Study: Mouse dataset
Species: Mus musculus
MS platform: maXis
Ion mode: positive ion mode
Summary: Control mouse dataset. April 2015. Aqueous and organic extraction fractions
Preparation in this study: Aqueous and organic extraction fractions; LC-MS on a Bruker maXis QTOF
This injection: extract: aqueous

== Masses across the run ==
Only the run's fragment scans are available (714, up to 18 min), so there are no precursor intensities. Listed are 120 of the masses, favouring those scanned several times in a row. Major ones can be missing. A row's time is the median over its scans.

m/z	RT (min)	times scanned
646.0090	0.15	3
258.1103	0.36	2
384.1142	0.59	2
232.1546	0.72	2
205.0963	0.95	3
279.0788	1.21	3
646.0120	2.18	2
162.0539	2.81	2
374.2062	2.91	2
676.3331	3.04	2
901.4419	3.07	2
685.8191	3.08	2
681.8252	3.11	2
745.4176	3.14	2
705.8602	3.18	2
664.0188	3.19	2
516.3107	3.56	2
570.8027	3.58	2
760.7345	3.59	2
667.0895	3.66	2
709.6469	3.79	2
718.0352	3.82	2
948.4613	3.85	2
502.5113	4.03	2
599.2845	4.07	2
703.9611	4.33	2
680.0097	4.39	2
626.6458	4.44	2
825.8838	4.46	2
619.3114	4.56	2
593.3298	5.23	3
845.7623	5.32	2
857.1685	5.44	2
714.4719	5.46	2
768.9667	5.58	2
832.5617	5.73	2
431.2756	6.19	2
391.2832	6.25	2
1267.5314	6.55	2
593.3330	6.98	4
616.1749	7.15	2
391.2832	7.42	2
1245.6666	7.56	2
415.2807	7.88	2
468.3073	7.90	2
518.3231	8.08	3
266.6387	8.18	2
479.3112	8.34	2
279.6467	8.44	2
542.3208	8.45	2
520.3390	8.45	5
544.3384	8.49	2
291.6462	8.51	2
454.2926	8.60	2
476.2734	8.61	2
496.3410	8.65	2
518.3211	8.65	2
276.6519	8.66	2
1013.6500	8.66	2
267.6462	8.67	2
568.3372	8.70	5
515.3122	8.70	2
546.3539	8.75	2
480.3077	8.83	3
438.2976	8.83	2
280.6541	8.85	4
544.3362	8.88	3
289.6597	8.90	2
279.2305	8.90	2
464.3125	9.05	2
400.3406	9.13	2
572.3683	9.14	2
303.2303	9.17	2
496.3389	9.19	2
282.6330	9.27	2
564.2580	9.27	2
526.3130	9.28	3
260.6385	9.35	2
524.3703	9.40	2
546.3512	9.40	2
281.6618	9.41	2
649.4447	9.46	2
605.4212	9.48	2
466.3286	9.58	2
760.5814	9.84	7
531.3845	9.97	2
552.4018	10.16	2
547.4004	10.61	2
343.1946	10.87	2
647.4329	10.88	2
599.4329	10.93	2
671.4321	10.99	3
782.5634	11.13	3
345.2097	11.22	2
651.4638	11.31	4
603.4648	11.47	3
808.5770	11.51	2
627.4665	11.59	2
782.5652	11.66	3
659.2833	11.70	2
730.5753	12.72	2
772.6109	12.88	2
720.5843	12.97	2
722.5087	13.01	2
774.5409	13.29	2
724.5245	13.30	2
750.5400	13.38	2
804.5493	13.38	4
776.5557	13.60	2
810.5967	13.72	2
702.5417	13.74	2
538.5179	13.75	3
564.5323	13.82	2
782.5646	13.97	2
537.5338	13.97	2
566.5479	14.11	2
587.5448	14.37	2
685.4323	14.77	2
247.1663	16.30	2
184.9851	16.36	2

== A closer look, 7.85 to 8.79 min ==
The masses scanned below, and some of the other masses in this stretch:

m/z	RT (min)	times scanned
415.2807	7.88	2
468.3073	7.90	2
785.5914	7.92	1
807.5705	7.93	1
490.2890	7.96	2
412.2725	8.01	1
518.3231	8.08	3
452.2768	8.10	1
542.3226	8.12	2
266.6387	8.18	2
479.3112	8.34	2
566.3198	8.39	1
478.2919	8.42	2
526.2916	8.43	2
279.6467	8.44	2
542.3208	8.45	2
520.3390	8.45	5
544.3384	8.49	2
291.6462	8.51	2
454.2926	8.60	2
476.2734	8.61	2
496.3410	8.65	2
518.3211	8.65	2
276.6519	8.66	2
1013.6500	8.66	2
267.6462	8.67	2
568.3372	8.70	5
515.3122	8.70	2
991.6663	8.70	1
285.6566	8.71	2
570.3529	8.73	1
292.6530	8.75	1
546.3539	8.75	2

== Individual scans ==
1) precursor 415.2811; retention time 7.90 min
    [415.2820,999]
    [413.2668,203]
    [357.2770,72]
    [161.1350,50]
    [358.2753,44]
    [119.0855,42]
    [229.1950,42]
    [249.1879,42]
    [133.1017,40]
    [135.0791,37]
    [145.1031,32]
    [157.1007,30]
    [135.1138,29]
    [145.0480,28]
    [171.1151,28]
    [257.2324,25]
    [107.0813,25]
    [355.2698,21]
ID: Best ion formula, uncertain: C24H40NaO4+.

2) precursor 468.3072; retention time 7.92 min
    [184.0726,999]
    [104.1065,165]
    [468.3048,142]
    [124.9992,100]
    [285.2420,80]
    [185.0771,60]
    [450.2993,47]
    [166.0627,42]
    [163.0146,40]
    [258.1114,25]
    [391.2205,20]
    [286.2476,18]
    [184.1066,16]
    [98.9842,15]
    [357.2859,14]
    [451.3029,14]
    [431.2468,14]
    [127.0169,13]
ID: LPC 14:0, C22H46NO7P, [M+H]+; lysophosphatidylcholine by its class-specific fragments.
Peak assignments: 104.1065 C5H14NO+ | 124.9992 C2H6O4P+ | 163.0146 C5H8O4P+ | 166.0627 C5H13NO3P+ | 184.0726 C5H15NO4P+ | 285.2420 C17H33O3+ | 468.3048 precursor

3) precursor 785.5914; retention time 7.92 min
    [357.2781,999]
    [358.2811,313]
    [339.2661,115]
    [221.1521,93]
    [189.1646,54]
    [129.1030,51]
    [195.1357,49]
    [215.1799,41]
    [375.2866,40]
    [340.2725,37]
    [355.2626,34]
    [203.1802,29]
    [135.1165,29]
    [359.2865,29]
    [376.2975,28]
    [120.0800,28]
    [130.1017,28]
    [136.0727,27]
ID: Composition C48H81O8+; not identified further. (p = 1.00).
Peak assignments: 221.1521 C14H21O2+ | 339.2661 C24H35O+ | 357.2781 C24H37O2+ | 375.2866 C24H39O3+

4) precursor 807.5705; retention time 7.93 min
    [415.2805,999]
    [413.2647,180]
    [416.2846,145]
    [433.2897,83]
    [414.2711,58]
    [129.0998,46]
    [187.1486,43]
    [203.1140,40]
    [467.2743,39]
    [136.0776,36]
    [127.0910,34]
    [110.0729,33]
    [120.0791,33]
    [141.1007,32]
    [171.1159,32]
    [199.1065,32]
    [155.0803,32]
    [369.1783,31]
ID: Composition C48H80NaO8+; not identified further. (p = 0.95).
Peak assignments: 433.2897 C24H42NaO5+

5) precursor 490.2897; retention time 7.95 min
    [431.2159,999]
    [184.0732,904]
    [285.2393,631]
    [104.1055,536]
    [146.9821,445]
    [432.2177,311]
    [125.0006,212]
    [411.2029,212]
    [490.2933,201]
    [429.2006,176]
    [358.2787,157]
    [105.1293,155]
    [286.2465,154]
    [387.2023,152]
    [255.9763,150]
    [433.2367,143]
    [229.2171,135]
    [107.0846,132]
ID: Elutes with scan 2, and the two masses fit one molecule, C22H46NO7P, as [M+H]+ there and [M+Na]+ here. The ion is then C22H46NNaO7P+.

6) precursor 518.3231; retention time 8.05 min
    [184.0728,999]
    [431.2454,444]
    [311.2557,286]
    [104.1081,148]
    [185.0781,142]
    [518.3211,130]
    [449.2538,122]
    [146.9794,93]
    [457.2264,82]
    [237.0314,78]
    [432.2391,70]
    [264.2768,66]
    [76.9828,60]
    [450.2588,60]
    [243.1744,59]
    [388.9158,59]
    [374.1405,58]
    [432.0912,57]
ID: Tentatively the lipid LPC 18:3 (C26H48NO7P, [M+H]+). (p = 0.59).
Peak assignments: 184.0728 C5H15NO4P+ | 243.1744 C17H23O+ | 311.2557 C19H35O3+ | 518.3211 precursor

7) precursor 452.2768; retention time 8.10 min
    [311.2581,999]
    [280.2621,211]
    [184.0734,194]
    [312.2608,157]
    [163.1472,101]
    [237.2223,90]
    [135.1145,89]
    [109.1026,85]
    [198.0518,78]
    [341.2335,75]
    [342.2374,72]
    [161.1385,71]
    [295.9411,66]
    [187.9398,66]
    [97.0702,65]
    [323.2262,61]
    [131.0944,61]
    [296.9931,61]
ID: Composition C21H43NO7P+; not identified further. (p = 0.98). Likely class: Glycerophospholipids.
Peak assignments: 163.1472 C12H19+ | 184.0734 C5H15NO4P+ | 198.0518 C5H13NO5P+ | 280.2621 C18H34NO+ | 311.2581 C19H35O3+ | 342.2374 C15H37NO5P+

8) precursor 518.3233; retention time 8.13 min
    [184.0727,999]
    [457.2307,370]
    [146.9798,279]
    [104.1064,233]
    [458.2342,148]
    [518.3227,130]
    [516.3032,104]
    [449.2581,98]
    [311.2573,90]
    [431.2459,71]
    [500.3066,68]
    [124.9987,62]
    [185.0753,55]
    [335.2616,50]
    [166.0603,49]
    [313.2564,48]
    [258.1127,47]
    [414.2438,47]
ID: Ion C26H49NO7P+, likely [M+H]+ of C26H48NO7P; structure open. (p = 0.80).
Peak assignments: 104.1064 C5H14NO+ | 124.9987 C2H6O4P+ | 184.0727 C5H15NO4P+ | 311.2573 C19H35O3+ | 518.3227 precursor

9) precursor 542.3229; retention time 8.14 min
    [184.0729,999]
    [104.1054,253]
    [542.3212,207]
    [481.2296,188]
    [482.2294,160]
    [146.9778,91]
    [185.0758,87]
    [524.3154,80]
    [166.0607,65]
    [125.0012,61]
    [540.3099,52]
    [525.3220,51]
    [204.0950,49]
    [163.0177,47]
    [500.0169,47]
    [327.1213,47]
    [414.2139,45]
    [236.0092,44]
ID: Tentatively the lipid LPC 20:5 (C28H48NO7P, [M+H]+). (p = 0.65).
Peak assignments: 184.0729 C5H15NO4P+ | 236.0092 C10H7NO4P+ | 542.3212 precursor

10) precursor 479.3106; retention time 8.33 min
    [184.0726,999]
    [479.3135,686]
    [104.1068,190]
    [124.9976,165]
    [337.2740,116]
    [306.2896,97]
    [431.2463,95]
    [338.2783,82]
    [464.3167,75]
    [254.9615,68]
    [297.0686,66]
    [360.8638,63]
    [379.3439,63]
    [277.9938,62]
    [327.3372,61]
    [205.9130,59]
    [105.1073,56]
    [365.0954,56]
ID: By mass alone: 104.1068 C5H14NO+. Possible markers: 104.1068 (choline). Formula candidates: C26H43N2O6+, score 0.16. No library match.

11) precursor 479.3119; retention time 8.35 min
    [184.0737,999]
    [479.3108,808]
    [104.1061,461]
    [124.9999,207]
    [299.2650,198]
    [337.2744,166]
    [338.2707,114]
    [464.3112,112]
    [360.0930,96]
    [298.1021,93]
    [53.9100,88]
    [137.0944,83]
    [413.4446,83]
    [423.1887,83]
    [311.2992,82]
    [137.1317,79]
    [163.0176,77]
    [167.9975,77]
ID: By mass alone: 137.1317 C10H17+, 104.1061 C5H14NO+. Possible markers: 104.1061 (choline). No confident formula. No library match.

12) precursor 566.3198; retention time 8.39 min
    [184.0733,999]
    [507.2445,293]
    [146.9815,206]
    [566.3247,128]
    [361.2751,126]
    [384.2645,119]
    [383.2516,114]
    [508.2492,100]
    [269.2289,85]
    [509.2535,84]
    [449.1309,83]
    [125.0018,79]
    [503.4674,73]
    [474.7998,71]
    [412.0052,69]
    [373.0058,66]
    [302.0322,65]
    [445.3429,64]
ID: Best ion formula, uncertain: C28H50NNaO7P+. (p = 0.80). Likely class: Glycerophospholipids.
Peak assignments: 146.9815 C2H5NaO4P+ | 361.2751 C26H35N+• | 445.3429 C25H50O4P+ | 507.2445 C25H41NaO7P+ (loss of C3H9N) | 566.3247 precursor

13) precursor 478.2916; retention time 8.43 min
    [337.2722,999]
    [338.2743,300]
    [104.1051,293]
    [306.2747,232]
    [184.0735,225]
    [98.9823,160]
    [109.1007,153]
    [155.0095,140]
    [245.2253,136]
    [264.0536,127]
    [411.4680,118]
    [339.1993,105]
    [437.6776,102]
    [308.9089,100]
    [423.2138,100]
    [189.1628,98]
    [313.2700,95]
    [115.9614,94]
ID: Composition C23H45NO7P+; not identified further.

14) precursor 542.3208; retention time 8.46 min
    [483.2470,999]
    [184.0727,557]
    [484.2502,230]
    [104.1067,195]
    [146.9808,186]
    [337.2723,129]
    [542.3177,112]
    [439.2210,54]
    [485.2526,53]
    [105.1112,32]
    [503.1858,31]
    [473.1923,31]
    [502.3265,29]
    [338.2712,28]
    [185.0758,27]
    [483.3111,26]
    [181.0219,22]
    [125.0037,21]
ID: Likely the lipid LPC 18:2 (C26H50NO7P, [M+Na]+). (p = 0.79).
Peak assignments: 104.1067 C5H14NO+ | 146.9808 C2H5NaO4P+ | 337.2723 C21H37O3+ | 439.2210 C21H37NaO6P+ | 483.2470 C23H41NaO7P+ (loss of C3H9N) | 542.3177 precursor

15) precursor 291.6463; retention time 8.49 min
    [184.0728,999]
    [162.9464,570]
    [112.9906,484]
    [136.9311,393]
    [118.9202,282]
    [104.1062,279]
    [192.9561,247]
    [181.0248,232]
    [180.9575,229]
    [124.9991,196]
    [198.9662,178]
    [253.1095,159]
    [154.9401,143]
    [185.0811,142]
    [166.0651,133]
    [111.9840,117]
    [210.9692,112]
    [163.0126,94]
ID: No confident formula. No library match.

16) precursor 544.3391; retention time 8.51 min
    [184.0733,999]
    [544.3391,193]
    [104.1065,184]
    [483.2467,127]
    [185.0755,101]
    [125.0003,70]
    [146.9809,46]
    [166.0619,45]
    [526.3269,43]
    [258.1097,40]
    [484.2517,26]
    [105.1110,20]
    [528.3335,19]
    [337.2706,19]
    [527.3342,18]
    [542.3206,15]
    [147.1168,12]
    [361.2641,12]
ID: Likely the lipid LPC 20:4 (C28H50NO7P, [M+H]+). (p = 0.88).
Peak assignments: 104.1065 C5H14NO+ | 166.0619 C5H13NO3P+ | 184.0733 C5H15NO4P+ | 526.3269 C28H49NO6P+ (loss of H2O) | 544.3391 precursor

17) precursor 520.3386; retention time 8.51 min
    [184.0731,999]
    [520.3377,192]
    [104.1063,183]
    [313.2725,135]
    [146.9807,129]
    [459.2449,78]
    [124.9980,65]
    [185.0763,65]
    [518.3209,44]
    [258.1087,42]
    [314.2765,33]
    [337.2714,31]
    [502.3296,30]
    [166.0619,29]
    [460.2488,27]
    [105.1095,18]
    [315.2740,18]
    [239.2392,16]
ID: Appears at about the same time as scan 14, and together they fit one molecule, C26H50NO7P, as [M+Na]+ there and [M+H]+ here. Tentatively the lipid LPC 18:2 (C26H50NO7P, [M+H]+). (p = 0.54).
Peak assignments: 104.1063 C5H14NO+ | 184.0731 C5H15NO4P+ | 258.1087 C8H21NO6P+ | 313.2725 C19H37O3+ | 520.3377 precursor

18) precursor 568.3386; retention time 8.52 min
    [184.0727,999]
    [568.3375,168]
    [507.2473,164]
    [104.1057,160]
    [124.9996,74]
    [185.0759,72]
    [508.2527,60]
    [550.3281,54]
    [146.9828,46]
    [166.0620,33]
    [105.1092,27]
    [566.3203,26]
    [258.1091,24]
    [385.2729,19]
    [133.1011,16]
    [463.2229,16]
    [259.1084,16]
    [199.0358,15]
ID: Likely the lipid LPC 22:6 (C30H50NO7P, [M+H]+). (p = 0.81).
Peak assignments: 104.1057 C5H14NO+ | 124.9996 C2H6O4P+ | 146.9828 C4H4O4P+ | 184.0727 C5H15NO4P+ | 550.3281 C30H49NO6P+ (loss of H2O) | 568.3375 precursor

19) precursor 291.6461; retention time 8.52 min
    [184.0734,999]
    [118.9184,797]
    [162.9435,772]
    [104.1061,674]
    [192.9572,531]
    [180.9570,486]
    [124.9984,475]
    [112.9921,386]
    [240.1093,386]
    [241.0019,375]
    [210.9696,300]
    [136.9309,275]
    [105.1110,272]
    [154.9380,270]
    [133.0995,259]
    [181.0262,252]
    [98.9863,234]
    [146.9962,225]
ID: No confident formula. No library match.

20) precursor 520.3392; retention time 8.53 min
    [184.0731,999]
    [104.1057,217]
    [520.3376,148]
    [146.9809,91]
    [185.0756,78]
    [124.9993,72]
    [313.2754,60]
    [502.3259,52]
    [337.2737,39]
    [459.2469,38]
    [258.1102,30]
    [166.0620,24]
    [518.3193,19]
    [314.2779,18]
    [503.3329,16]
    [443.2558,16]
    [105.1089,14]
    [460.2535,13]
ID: Appears at about the same time as scan 14, and together they fit one molecule, C26H50NO7P, as [M+Na]+ there and [M+H]+ here. Tentatively the lipid LPC 18:2 (C26H50NO7P, [M+H]+). (p = 0.54).
Peak assignments: 104.1057 C5H14NO+ | 124.9993 C2H6O4P+ | 184.0731 C5H15NO4P+ | 502.3259 C26H49NO6P+ (loss of H2O) | 520.3376 precursor

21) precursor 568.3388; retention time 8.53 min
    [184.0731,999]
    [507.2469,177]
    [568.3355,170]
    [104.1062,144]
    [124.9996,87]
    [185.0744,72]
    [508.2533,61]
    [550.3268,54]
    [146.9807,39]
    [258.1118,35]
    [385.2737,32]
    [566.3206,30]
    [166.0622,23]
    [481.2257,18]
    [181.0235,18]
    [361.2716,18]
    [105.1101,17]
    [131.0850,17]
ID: Likely the lipid LPC 22:6 (C30H50NO7P, [M+H]+). (p = 0.79).
Peak assignments: 104.1062 C5H14NO+ | 124.9996 C2H6O4P+ | 184.0731 C5H15NO4P+ | 550.3268 C30H49NO6P+ (loss of H2O) | 568.3355 precursor

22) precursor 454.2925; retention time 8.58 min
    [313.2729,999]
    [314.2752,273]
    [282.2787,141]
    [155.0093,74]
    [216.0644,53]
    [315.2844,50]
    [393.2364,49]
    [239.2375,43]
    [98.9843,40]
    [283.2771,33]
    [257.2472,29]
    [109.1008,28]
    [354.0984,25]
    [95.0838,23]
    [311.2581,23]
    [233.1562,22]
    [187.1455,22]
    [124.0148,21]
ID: [M+H]+ of LPE 16:0, C21H44NO7P (rule-based lipid annotation).
Peak assignments: 98.9843 H4O4P+ | 155.0093 C3H8O5P+ | 282.2787 C18H36NO+ | 313.2729 C19H37O3+ | 393.2364 C19H38O6P+ (loss of C2H7NO)

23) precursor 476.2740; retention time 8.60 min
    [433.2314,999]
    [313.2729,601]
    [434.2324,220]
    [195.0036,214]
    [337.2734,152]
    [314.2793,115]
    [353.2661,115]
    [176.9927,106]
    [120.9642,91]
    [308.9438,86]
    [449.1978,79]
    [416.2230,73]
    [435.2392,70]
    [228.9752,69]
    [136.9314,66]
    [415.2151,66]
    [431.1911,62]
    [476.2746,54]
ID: Elutes with scan 22, and the two masses fit one molecule, C21H44NO7P, as [M+H]+ there and [M+Na]+ here. Tentatively the lipid LPE 16:0 (C21H44NO7P, [M+Na]+). (p = 0.65).
Peak assignments: 313.2729 C19H37O3+ | 353.2661 C19H38NaO4+ | 433.2314 C19H39NaO7P+ (loss of C2H5N) | 476.2746 precursor

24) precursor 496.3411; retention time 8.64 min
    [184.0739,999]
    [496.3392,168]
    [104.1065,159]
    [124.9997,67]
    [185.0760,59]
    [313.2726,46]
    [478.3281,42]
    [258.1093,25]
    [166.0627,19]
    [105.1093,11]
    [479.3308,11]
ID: [M+H]+ of LPC 16:0, C24H50NO7P (rule-based lipid annotation).
Peak assignments: 104.1065 C5H14NO+ | 124.9997 C2H6O4P+ | 313.2726 C19H37O3+ | 478.3281 C24H49NO6P+ (loss of H2O) | 496.3392 precursor

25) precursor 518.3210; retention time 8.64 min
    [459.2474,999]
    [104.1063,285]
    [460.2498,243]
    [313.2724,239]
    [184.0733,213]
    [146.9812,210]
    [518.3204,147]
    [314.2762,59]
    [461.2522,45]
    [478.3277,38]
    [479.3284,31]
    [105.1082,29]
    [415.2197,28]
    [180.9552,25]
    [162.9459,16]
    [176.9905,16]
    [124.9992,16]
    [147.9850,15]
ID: Appears at about the same time as scan 24, and the two masses fit one molecule, C24H50NO7P, as [M+H]+ there and [M+Na]+ here. [M+Na]+ of LPC 16:0, C24H50NO7P. (p = 0.96).
Peak assignments: 104.1063 C5H14NO+ | 146.9812 C2H5NaO4P+ | 313.2724 C19H37O3+ | 459.2474 C21H41NaO7P+ (loss of C3H9N)

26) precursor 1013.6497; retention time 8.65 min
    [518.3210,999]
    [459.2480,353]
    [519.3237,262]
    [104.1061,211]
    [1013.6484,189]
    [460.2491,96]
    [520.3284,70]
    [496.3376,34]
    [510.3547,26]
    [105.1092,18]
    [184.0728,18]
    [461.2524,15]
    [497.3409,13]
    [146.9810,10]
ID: Composition C48H100N2NaO14P2+; not identified further. (p = 0.99).
Peak assignments: 104.1061 C5H14NO+ | 1013.6484 precursor

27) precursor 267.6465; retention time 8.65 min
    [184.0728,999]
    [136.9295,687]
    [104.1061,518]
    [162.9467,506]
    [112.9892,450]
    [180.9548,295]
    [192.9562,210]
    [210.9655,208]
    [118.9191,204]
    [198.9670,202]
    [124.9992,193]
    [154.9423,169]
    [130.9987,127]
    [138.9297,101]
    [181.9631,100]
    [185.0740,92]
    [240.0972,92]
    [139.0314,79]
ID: Reads as inorganic or metal-containing ion. A better scan would help confirm this. (p = 0.61)

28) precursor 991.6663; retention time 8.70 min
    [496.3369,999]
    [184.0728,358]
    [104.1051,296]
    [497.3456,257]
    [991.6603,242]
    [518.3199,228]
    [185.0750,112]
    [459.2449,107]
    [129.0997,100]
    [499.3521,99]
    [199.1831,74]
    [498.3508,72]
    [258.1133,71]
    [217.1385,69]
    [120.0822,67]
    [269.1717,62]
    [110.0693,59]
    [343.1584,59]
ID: Composition C48H101N2O14P2+; not identified further. A better scan would help confirm this. (p = 0.95).
Peak assignments: 184.0728 C5H15NO4P+ | 991.6603 precursor

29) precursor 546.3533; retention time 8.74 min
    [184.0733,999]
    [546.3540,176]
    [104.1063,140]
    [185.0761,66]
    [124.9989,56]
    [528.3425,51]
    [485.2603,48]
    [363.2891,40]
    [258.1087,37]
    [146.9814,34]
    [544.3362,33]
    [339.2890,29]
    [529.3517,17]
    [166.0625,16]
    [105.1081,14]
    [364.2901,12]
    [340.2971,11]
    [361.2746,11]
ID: Likely the lipid LPC 20:3 (C28H52NO7P, [M+H]+). (p = 0.73).
Peak assignments: 104.1063 C5H14NO+ | 124.9989 C2H6O4P+ | 184.0733 C5H15NO4P+ | 528.3425 C28H51NO6P+ (loss of H2O) | 546.3540 precursor

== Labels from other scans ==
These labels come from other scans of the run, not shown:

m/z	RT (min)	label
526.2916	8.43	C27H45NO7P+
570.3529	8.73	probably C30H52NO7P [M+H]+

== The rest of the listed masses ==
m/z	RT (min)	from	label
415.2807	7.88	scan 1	tentatively C24H40NaO4+
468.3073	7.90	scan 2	LPC 14:0, C22H46NO7P [M+H]+
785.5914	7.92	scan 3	C48H81O8+
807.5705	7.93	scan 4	C48H80NaO8+
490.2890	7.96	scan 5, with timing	probably [M+Na]+ of the molecule that gives 468.3073 (LPC 14:0)
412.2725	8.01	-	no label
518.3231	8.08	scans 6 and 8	tentatively LPC 18:3, C26H48NO7P [M+H]+
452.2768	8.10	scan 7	C21H43NO7P+
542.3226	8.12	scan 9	tentatively LPC 20:5, C28H48NO7P [M+H]+
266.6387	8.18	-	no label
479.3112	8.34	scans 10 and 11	no label
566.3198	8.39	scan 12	tentatively C28H50NNaO7P+
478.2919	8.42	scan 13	probably C23H45NO7P+
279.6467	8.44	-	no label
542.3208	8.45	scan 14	likely LPC 18:2, C26H50NO7P [M+Na]+
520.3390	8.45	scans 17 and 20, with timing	probably [M+H]+ of the molecule that gives 542.3208 (likely LPC 18:2)
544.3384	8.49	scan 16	likely LPC 20:4, C28H50NO7P [M+H]+
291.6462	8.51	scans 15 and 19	no label
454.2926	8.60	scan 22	LPE 16:0, C21H44NO7P [M+H]+
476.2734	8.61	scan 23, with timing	probably [M+Na]+ of the molecule that gives 454.2926 (LPE 16:0)
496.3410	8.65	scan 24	LPC 16:0, C24H50NO7P [M+H]+
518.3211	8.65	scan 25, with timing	probably [M+Na]+ of the molecule that gives 496.3410 (LPC 16:0)
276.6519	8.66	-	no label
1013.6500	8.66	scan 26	C48H100N2NaO14P2+
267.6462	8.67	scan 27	probably an inorganic or metal-containing ion
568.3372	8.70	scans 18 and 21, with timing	likely LPC 22:6, C30H50NO7P [M+H]+, though it may just be [M+Na]+ of the molecule that gives 546.3539 (likely LPC 20:3)
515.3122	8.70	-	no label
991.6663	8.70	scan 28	probably C48H101N2O14P2+
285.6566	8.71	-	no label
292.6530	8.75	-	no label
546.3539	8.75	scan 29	likely LPC 20:3, C28H52NO7P [M+H]+

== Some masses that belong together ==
- At 7.90 min, 2 masses probably come from one molecule, LPC 14:0 (C22H46NO7P): 468.3073 [M+H]+ and 490.2890 [M+Na]+.
- At 8.45 min, 2 masses probably come from one molecule, likely LPC 18:2 (C26H50NO7P): 542.3208 [M+Na]+ and 520.3390 [M+H]+.
- At 8.60 min, 2 masses probably come from one molecule, LPE 16:0 (C21H44NO7P): 454.2926 [M+H]+ and 476.2734 [M+Na]+.
- At 8.65 min, 2 masses probably come from one molecule, LPC 16:0 (C24H50NO7P): 496.3410 [M+H]+ and 518.3211 [M+Na]+.